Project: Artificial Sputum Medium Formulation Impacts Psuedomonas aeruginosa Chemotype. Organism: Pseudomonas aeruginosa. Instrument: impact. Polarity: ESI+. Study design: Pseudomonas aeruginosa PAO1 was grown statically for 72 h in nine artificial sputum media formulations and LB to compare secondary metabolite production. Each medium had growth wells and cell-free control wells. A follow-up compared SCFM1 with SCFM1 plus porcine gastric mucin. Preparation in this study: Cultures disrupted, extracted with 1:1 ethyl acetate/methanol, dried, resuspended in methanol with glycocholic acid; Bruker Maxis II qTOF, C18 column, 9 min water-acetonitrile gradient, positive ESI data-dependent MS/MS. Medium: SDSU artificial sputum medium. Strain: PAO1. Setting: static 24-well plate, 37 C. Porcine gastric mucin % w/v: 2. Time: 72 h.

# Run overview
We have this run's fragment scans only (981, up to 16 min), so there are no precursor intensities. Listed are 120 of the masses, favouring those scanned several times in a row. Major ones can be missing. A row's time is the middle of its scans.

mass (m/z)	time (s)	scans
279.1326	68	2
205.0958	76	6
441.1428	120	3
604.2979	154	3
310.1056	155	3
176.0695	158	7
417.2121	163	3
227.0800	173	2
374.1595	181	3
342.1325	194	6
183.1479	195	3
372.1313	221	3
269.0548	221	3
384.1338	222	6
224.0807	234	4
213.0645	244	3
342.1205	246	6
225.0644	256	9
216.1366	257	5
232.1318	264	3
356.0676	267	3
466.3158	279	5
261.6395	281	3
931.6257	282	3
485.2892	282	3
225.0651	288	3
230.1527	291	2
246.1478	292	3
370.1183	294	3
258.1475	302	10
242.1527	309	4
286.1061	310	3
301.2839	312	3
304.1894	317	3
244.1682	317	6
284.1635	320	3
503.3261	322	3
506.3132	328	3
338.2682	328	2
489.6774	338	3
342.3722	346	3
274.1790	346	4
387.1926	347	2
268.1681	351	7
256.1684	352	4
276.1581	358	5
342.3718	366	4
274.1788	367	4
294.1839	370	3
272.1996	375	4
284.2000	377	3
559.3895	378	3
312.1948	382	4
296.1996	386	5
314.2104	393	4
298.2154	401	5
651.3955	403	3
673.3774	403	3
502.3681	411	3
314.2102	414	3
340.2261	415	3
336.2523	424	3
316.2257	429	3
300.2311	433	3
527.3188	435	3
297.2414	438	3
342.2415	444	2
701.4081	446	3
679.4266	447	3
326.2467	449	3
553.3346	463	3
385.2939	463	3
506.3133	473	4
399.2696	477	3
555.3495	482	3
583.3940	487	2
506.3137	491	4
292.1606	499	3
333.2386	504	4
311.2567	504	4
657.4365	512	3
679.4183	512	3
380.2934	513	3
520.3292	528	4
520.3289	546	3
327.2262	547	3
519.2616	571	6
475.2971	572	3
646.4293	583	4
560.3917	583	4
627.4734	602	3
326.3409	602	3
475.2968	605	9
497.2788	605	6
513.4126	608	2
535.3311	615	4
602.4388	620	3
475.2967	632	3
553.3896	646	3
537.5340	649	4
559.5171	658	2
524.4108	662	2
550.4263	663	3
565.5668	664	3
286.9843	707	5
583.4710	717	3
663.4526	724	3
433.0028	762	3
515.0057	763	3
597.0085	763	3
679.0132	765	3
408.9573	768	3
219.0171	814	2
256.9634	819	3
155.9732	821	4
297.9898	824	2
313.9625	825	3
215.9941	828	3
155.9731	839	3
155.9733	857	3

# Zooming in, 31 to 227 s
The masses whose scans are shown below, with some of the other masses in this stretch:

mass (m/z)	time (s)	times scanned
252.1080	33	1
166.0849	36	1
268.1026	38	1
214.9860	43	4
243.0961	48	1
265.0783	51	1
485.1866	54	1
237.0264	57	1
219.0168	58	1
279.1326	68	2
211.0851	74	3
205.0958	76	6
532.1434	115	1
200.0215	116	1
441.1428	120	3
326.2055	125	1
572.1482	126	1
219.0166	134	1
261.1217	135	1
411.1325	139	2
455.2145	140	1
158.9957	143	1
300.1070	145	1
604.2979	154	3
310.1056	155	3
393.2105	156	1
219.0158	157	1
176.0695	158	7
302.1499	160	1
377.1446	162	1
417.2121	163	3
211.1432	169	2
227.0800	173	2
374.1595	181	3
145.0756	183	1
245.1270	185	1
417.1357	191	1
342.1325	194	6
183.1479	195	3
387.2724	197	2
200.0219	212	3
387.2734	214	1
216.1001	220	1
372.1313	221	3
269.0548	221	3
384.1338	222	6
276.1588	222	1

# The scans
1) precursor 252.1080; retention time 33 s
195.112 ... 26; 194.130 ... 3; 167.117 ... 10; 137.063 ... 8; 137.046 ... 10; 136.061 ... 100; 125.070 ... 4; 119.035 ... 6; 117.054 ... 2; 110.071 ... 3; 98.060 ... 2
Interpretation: [M+H]+ of C10H13N5O3; a weak lead is Deoxyadenosine, Nc1ncnc2c1ncn2C1CC(O)C(CO)O1 or something close to it.
Assigned peaks:
119.035 C5H3N4+
136.061 C5H6N5+
137.046 C5H5N4O+
Possible structures for C10H13N5O3 [M+H]+ (probability):
Deoxyadenosine, Nc1ncnc2c1ncn2C1CC(O)C(CO)O1 (0.41)
5'-deoxyadenosine, CC1OC(n2cnc3c(N)ncnc32)C(O)C1O (0.06)
cordycepin, Nc1ncnc2c1ncn2C1OC(CO)CC1O (0.05)
other (0.48)

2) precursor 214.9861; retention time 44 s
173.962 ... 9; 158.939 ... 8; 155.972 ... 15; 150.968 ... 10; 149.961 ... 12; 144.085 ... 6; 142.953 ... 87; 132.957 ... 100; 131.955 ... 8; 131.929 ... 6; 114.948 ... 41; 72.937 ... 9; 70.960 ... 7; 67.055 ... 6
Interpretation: Reads as inorganic or metal-containing ion.

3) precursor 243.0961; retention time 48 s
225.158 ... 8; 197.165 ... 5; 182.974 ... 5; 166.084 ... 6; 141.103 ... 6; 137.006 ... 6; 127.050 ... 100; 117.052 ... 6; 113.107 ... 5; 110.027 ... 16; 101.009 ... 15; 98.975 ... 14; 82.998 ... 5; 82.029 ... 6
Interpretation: C10H15N2O5+; most likely C10H14N2O5 as [M+H]+. No structure assigned.
Assigned peaks:
82.029 C4H4NO+
113.107 C6H13N2+
127.050 C5H7N2O2+
166.084 C9H12NO2+ (loss of CH3NO3)
Possible structures for C10H14N2O5 [M+H]+ (probability):
Thymidine, Cc1cn(C2CC(O)C(CO)O2)c(=O)[nH]c1=O (0.10)
Cc1cn(CC2COC(CO)O2)c(=O)[nH]c1=O (0.04)
Cc1cn(C2CC(O)C(O)CO2)c(=O)[nH]c1=O (0.04)
COC1OC(n2cc(C)c(=O)[nH]c2=O)CC1O (0.03)
other (0.79)

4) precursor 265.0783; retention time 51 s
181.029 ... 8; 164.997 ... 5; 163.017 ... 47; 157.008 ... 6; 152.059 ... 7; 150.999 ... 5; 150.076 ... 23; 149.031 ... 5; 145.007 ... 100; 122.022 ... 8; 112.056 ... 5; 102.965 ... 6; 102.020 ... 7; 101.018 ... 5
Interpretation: Comes out with scan 3, and the two masses fit one molecule, C10H14N2O5, as [M+H]+ there and [M+Na]+ here. So this ion is probably C10H14N2NaO5+.

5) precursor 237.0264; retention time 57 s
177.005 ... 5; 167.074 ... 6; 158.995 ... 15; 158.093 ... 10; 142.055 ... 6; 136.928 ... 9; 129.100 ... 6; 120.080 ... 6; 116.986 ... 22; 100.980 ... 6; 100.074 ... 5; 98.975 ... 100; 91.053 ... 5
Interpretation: Reads as inorganic or metal-containing ion.

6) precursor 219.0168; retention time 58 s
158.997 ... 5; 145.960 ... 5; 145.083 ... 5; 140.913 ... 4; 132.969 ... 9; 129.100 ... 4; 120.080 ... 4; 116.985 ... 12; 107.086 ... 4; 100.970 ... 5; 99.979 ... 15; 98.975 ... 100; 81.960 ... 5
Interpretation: Reads as inorganic or metal-containing ion.

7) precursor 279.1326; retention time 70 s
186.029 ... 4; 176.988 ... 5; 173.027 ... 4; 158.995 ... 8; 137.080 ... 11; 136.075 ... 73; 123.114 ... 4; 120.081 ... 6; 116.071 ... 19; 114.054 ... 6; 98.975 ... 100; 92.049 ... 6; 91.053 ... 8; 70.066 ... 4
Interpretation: [M+H]+ of C14H18N2O4; a weak lead is tyrosyl-proline, NC(Cc1ccc(O)cc1)C(=O)N1CCCC1C(=O)O or something close to it.

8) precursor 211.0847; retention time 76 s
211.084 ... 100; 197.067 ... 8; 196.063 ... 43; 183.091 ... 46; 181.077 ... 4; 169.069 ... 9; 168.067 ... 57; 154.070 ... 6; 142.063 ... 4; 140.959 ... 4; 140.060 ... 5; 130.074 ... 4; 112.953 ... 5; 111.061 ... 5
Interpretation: C13H11N2O+; most likely C13H10N2O as [M+H]+. No structure assigned. A better scan would help confirm this.
Assigned peaks:
142.063 C10H8N+ (loss of C3H3NO)
183.091 C12H11N2+ (loss of CO)
211.084 precursor
Possible structures (probability):
Pyocyanin, C[n+]1c2ccccc2nc2c([O-])cccc21 as [M+H]+ (0.30)
C[n+]1c2ccccc2nc2cc(O)ccc21 as [M]+ (0.08)
other (0.62)

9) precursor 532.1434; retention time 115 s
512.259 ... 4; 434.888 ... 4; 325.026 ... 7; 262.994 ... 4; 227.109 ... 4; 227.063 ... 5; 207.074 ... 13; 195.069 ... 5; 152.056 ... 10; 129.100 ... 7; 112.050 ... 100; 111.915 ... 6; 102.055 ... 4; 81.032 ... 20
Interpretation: Best ion formula, uncertain: C19H27N5O11P+.
Assigned peaks:
81.032 C5H5O+
102.055 C4H8NO2+
152.056 C5H6N5O+
207.074 C10H11N2O3+
Possible structures for C19H26N5O11P [M+H]+ (probability):
Cc1cn(C2CC(OP(=O)(O)OCC3OC(n4ccc(N)nc4=O)CC3O)C(CO)O2)c(=O)[nH]c1=O (0.43)
Cc1cn(C2CC(O)C(COP(=O)(O)OC3CC(n4ccc(N)nc4=O)OC3CO)O2)c(=O)[nH]c1=O (0.04)
other (0.53)

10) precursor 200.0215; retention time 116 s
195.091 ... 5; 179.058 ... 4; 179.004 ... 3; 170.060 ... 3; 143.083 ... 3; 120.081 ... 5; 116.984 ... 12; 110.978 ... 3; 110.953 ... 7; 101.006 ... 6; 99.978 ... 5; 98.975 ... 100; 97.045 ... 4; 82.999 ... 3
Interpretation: Reads as inorganic or metal-containing ion.

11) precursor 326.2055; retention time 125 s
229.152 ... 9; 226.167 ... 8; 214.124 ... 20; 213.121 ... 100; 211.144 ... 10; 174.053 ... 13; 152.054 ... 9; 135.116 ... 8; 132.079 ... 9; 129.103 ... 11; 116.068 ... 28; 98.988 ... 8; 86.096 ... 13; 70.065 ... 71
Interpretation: [M+H]+ of C16H27N3O4; a weak lead is Ile-Pro-Pro, CCC(C)C(N)C(=O)N1CCCC1C(=O)N1CCCC1C(=O)O or something close to it.
Assigned peaks:
70.065 C4H8N+
86.096 C5H12N+
129.103 C6H13N2O+
132.079 C9H10N+
135.116 C10H15+
174.053 C10H8NO2+
211.144 C11H19N2O2+
213.121 C10H17N2O3+
229.152 C11H21N2O3+ (loss of C5H7NO)
Possible structures for C16H27N3O4 [M+H]+ (probability):
Ile-Pro-Pro, CCC(C)C(N)C(=O)N1CCCC1C(=O)N1CCCC1C(=O)O (0.36)
Leu-Pro-Pro, CC(C)CC(N)C(=O)N1CCCC1C(=O)N1CCCC1C(=O)O (0.28)
other (0.36)

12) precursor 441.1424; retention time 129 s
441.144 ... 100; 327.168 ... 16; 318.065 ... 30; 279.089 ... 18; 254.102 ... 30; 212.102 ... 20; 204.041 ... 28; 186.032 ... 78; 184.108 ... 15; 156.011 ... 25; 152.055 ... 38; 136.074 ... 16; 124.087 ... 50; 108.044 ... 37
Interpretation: Likely Cc1cc(C)nc(NS(=O)(=O)c2ccc(NC3OC(CO)C(O)C(O)C3O)cc2)n1 (C18H24N4O7S, [M+H]+).
Assigned peaks:
108.044 C6H6NO+
124.087 C6H10N3+ from *Nc1nc(C)cc(C)n1
136.074 C8H10NO+
152.055 C4H10NO5+
156.011 C6H6NO2S+
212.102 C9H14N3O3+
254.102 C12H16NO5+ from *c1ccc(NC2OC(CO)C(O)C(O)C2O)cc1
441.144 precursor
Possible structures for C18H24N4O7S [M+H]+ (probability):
Cc1cc(C)nc(NS(=O)(=O)c2ccc(NC3OC(CO)C(O)C(O)C3O)cc2)n1 (0.71)
other (0.29)

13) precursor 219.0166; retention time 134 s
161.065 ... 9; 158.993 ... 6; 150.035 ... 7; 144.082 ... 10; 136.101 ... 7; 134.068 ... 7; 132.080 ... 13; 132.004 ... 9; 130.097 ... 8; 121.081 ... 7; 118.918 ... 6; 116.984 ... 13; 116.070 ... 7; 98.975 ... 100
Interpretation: Reads as inorganic or metal-containing ion. A better scan would help confirm this.

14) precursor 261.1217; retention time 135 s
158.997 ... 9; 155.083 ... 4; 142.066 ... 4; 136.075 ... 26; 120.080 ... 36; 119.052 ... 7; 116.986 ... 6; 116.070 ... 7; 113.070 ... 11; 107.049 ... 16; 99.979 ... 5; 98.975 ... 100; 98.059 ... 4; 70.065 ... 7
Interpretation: Composition C14H17N2O3+; not identified further. A better scan would help confirm this. Some main peaks are unassigned, so the spectrum may be mixed.

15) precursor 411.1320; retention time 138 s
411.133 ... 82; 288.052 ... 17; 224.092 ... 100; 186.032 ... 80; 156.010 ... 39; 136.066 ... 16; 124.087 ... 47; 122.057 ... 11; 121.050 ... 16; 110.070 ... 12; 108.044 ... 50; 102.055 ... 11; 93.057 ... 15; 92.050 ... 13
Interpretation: C17H23N4O6S+; most likely C17H22N4O6S as [M+H]+. No structure assigned.
Assigned peaks:
92.050 C6H6N+
102.055 C4H8NO2+
108.044 C6H6NO+
110.070 C5H8N3+
121.050 C5H5N4+
124.087 C6H10N3+
156.010 C6H6NO2S+
224.092 C11H14NO4+
288.052 C11H14NO6S+
411.133 precursor
Possible structures for C17H22N4O6S [M+H]+ (probability):
Cc1cc(C)nc(NS(=O)(=O)c2ccc(NC3OCC(O)C(O)C3O)cc2)n1 (in silico) (0.17)
other (0.83)

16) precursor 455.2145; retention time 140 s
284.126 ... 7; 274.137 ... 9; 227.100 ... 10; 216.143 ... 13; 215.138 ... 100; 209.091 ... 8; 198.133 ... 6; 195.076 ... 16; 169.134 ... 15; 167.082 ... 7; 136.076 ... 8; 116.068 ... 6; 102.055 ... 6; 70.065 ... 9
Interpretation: C20H31N4O8+; most likely C20H30N4O8 as [M+H]+. No structure assigned. A better scan would help confirm this.
Assigned peaks:
70.065 C4H8N+
102.055 C4H8NO2+
136.076 C8H10NO+
167.082 C8H11N2O2+
169.134 C9H17N2O+
195.076 C9H11N2O3+
209.091 C10H13N2O3+
215.138 C10H19N2O3+
227.100 C10H15N2O4+
274.137 C11H20N3O5+
284.126 C17H18NO3+
Possible structures for C20H30N4O8 [M+H]+ (probability):
CC(C)C(NC(=O)C1CCCN1C(=O)C(CCC(=O)O)NC(=O)C1CCC(=O)N1)C(=O)O (in silico) (0.13)
other (0.87)

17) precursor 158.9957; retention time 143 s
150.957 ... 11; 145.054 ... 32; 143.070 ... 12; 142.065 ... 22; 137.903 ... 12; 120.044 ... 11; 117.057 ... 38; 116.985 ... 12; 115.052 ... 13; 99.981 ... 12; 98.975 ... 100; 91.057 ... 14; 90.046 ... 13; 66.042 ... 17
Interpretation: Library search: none. No confident formula. Precursor loses C2H2O to 116.985, C2H4O2 to 98.975.

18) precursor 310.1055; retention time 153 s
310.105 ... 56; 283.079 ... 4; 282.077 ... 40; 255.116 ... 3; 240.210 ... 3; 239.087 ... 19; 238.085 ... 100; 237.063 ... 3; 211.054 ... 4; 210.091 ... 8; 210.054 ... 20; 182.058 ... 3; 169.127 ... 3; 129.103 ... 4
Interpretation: Best ion formula, uncertain: C18H16NO4+.
Assigned peaks:
210.054 C13H8NO2+
210.091 C14H12NO+
238.085 C15H12NO2+ (loss of C3H4O2)
282.077 C16H12NO4+ (loss of C2H4)
310.105 precursor

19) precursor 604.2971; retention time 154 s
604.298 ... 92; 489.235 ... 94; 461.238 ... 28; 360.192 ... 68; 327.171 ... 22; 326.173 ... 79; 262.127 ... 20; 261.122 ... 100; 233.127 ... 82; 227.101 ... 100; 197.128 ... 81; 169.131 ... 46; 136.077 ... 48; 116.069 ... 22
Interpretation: [M+H]+ of C29H41N5O9; probably beta-casochemotide-1, CC(C)C(NC(=O)C1CCCN1C(=O)C(N)Cc1ccc(O)cc1)C(=O)NC(CCC(=O)O)C(=O)N1CCCC1C(=O)O or a near isomer. Likely class: Polypeptides.
Assigned peaks:
116.069 C5H10NO2+
197.128 C10H17N2O2+
227.101 C10H15N2O4+
233.127 C13H17N2O2+
261.122 C14H17N2O3+
326.173 C20H24NO3+
604.298 precursor

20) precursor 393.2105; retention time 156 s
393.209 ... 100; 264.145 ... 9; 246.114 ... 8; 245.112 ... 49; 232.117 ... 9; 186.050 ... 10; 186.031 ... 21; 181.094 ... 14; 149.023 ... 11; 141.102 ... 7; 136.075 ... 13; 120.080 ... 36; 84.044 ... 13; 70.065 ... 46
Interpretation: Best ion formula, uncertain: C19H29N4O5+. The call may need more than this one scan.
Assigned peaks:
70.065 C4H8N+
84.044 C4H6NO+
120.080 C8H10N+
136.075 C8H10NO+
141.102 C7H13N2O+
149.023 C8H5O3+
186.050 C6H8N3O4+
232.117 C10H18NO5+
245.112 C10H17N2O5+
393.209 precursor

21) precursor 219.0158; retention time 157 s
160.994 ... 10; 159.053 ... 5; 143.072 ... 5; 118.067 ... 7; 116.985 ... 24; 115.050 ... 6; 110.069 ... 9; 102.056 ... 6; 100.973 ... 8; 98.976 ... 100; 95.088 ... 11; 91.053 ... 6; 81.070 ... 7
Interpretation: Reads as inorganic or metal-containing ion. A better scan would help confirm this.

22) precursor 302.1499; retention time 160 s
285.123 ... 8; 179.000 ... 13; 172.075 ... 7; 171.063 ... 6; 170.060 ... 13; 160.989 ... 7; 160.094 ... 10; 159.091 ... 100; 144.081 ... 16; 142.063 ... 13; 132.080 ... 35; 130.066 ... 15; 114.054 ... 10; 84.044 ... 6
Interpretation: [M+H]+ of C16H19N3O3; probably trp-pro, NC(Cc1c[nH]c2ccccc12)C(=O)N1CCCC1C(=O)O or a near isomer. Likely class: Carboxylic acids and derivatives.
Assigned peaks:
84.044 C4H6NO+
114.054 C5H8NO2+
130.066 C9H8N+
132.080 C9H10N+
142.063 C10H8N+
144.081 C10H10N+
159.091 C10H11N2+
170.060 C11H8NO+
172.075 C11H10NO+
285.123 C16H17N2O3+ (loss of NH3)

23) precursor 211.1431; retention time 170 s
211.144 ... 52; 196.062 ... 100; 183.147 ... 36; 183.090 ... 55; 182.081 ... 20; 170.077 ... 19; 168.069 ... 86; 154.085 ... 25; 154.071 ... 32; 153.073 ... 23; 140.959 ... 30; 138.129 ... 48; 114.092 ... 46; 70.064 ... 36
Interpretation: Composition C11H19N2O2+; not identified further.

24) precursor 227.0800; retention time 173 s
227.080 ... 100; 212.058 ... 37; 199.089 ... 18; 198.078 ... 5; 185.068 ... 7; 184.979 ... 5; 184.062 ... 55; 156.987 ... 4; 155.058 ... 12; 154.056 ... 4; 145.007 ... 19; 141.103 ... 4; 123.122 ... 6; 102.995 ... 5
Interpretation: C13H11N2O2+; most likely C13H10N2O2 as [M+H]+. No structure assigned. A better scan would help confirm this.
Assigned peaks:
155.058 C10H7N2+ (loss of C3H4O2)
227.080 precursor

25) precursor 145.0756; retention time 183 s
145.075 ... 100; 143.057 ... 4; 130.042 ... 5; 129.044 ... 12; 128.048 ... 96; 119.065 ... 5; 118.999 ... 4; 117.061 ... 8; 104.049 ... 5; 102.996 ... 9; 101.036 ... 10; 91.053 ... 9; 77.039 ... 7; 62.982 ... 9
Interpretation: C9H9N2+; most likely C9H8N2 as [M+H]+. No structure assigned. A better scan would help confirm this.
Assigned peaks:
77.039 C6H5+ (loss of C3H4N2)
91.053 C7H7+ (loss of C2H2N2)
104.049 C7H6N+ (loss of C2H3N)
128.048 C9H6N+ (loss of NH3)
129.044 C8H5N2+ (loss of CH4)
145.075 precursor
Possible structures for C9H8N2 [M+H]+ (probability):
2-aminoquinoline, Nc1ccc2ccccc2n1 (0.18)
3-Aminoquinoline, Nc1cnc2ccccc2c1 (0.09)
4-Aminoquinoline, Nc1ccnc2ccccc12 (0.07)
other (0.66)

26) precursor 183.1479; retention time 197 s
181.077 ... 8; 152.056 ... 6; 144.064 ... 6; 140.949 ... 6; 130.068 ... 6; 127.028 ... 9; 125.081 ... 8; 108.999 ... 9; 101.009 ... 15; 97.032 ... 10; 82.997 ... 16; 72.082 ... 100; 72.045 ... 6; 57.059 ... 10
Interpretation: C10H19N2O+; most likely C10H18N2O as [M+H]+. No structure assigned. A better scan would help confirm this.
Assigned peaks:
72.045 C3H6NO+
72.082 C4H10N+

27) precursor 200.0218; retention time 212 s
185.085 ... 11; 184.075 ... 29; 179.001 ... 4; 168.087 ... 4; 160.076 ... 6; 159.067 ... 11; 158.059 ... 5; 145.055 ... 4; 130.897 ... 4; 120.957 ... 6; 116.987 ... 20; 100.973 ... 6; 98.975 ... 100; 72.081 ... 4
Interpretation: Reads as calcium adduct ion (CaC6H10NO4+).

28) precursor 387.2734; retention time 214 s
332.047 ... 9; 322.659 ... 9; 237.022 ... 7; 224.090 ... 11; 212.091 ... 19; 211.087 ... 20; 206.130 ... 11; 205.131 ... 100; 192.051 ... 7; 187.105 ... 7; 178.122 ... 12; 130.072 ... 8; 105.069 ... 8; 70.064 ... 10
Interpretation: Best ion formula, uncertain: C20H36N4NaO2+. A better scan would help confirm this.
Assigned peaks:
70.064 C4H8N+
105.069 C8H9+
178.122 C11H16NO+

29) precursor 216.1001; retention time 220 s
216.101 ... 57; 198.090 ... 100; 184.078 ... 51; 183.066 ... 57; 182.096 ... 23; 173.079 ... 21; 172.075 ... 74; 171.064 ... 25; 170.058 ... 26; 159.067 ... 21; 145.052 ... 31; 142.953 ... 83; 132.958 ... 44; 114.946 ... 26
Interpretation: C13H14NO2+; most likely C13H13NO2 as [M+H]+. No structure assigned.

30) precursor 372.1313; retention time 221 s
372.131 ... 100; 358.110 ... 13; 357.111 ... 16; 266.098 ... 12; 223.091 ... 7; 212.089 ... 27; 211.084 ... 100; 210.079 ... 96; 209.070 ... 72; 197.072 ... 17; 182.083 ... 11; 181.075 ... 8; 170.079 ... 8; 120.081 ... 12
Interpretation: [M+H]+ of C20H16F3N3O; best candidate, uncertain: O=C(Nc1cccc(C(F)(F)F)c1)c1ccccc1NCc1ccncc1. A better scan would help confirm this.
Assigned peaks:
197.072 C12H9N2O+
209.070 C13H9N2O+
211.084 C13H11N2O+
266.098 C17H13FNO+
372.131 precursor
Possible structures for C20H16F3N3O [M+H]+ (probability):
O=C(Nc1cccc(C(F)(F)F)c1)c1ccccc1NCc1ccncc1 (0.55)
other (0.45)

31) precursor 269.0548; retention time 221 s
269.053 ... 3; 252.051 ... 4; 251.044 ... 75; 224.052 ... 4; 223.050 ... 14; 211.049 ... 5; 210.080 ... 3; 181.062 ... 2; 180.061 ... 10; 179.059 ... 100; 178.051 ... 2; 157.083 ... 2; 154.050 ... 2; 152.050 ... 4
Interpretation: Likely Phenazine-1,6-dicarboxylic acid, O=C(O)c1cccc2nc3c(C(=O)O)cccc3nc12 (C14H8N2O4, [M+H]+). Likely class: Diazanaphthalenes.
Assigned peaks:
179.059 C12H7N2+ (loss of C2H2O4)
211.049 C12H7N2O2+ (loss of C2H2O2)
223.050 C13H7N2O2+ (loss of CH2O2)
269.053 precursor
Possible structures for C14H8N2O4 [M+H]+ (probability):
Phenazine-1,6-dicarboxylic acid, O=C(O)c1cccc2nc3c(C(=O)O)cccc3nc12 (0.78)
other (0.22)

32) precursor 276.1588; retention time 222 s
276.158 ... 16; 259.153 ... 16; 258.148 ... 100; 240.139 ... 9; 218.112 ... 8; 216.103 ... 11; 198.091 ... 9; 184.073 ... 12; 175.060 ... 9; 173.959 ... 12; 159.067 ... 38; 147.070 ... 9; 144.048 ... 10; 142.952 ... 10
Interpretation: C16H22NO3+; most likely C16H21NO3 as [M+H]+. No structure assigned.
Assigned peaks:
198.091 C13H12NO+
240.139 C16H18NO+ (loss of 2 H2O)
258.148 C16H20NO2+ (loss of H2O)
276.158 precursor
Possible structures for C16H21NO3 [M+H]+ (probability):
Annotine, CC12CC34C5CCCN3CC=CC4(O)C1CC5OC2=O (0.06)
CC(O)CC(O)CCCc1cc(O)c2ccccc2n1 (in silico) (0.04)
other (0.90)

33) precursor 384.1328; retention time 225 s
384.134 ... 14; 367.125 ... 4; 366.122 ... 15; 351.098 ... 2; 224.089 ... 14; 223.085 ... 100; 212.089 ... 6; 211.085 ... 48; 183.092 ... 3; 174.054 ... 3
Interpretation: Best ion formula, uncertain: C23H18N3O3+. A better scan would help confirm this.
Assigned peaks:
211.085 C13H11N2O+
223.085 C14H11N2O+
366.122 C23H16N3O2+ (loss of H2O)
384.134 precursor

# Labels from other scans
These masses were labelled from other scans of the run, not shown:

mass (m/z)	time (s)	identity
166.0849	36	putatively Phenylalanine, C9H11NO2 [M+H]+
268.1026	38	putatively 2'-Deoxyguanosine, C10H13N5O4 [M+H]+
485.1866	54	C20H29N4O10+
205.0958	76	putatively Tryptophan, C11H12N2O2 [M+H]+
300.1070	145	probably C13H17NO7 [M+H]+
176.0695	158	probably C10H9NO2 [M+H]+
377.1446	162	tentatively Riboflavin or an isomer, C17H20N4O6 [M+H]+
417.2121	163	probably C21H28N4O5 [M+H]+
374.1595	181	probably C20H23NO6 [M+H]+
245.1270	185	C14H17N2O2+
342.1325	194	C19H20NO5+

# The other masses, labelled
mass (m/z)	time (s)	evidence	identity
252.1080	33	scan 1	tentatively Deoxyadenosine or an isomer, C10H13N5O3 [M+H]+
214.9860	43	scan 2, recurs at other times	probably an inorganic or metal-containing ion (perhaps background, or a peak's tail)
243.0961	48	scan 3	probably C10H14N2O5 [M+H]+
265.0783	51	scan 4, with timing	probably [M+Na]+ of the molecule that gives 243.0961 (C10H14N2O5)
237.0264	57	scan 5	probably an inorganic or metal-containing ion
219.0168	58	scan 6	probably an inorganic or metal-containing ion
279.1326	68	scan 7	tentatively tyrosyl-proline or an isomer, C14H18N2O4 [M+H]+
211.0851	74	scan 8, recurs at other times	probably C13H10N2O [M+H]+ (perhaps background, or a peak's tail)
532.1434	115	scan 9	tentatively C19H27N5O11P+
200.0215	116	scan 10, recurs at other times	probably an inorganic or metal-containing ion (perhaps background, or a peak's tail)
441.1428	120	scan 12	likely Cc1cc(C)nc(NS(=O)(=O)c2ccc(NC3OC(CO)C(O)C(O)C3O)cc2)n1, C18H24N4O7S [M+H]+
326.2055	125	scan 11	tentatively Ile-Pro-Pro or an isomer, C16H27N3O4 [M+H]+
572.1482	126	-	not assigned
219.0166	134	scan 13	probably an inorganic or metal-containing ion
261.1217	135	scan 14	probably C14H17N2O3+ (the spectrum may be mixed)
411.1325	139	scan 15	probably C17H22N4O6S [M+H]+
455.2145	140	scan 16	probably C20H30N4O8 [M+H]+
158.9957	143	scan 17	not assigned
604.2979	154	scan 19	likely beta-casochemotide-1 or an isomer, C29H41N5O9 [M+H]+
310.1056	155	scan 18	tentatively C18H16NO4+
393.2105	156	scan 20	tentatively C19H29N4O5+
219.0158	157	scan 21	probably an inorganic or metal-containing ion
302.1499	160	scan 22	likely trp-pro or an isomer, C16H19N3O3 [M+H]+
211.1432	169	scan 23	probably C11H19N2O2+
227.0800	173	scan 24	probably C13H10N2O2 [M+H]+
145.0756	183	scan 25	probably C9H8N2 [M+H]+
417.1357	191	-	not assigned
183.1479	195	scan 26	probably C10H18N2O [M+H]+
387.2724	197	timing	probably [2M+Na]+ of the molecule that gives 183.1479 (C10H18N2O)
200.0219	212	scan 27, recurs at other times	probably a calcium adduct ion (perhaps background, or a peak's tail)
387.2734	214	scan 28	tentatively C20H36N4NaO2+
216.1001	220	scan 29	probably C13H13NO2 [M+H]+
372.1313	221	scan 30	tentatively O=C(Nc1cccc(C(F)(F)F)c1)c1ccccc1NCc1ccncc1, C20H16F3N3O [M+H]+
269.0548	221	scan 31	likely Phenazine-1,6-dicarboxylic acid, C14H8N2O4 [M+H]+
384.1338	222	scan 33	tentatively C23H18N3O3+
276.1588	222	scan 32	probably C16H21NO3 [M+H]+

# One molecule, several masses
- At 48 s, 2 masses probably come from one molecule, C10H14N2O5: 243.0961 [M+H]+ and 265.0783 [M+Na]+.
- At 195 s, 2 masses probably come from one molecule, C10H18N2O: 183.1479 [M+H]+ and 387.2724 [2M+Na]+.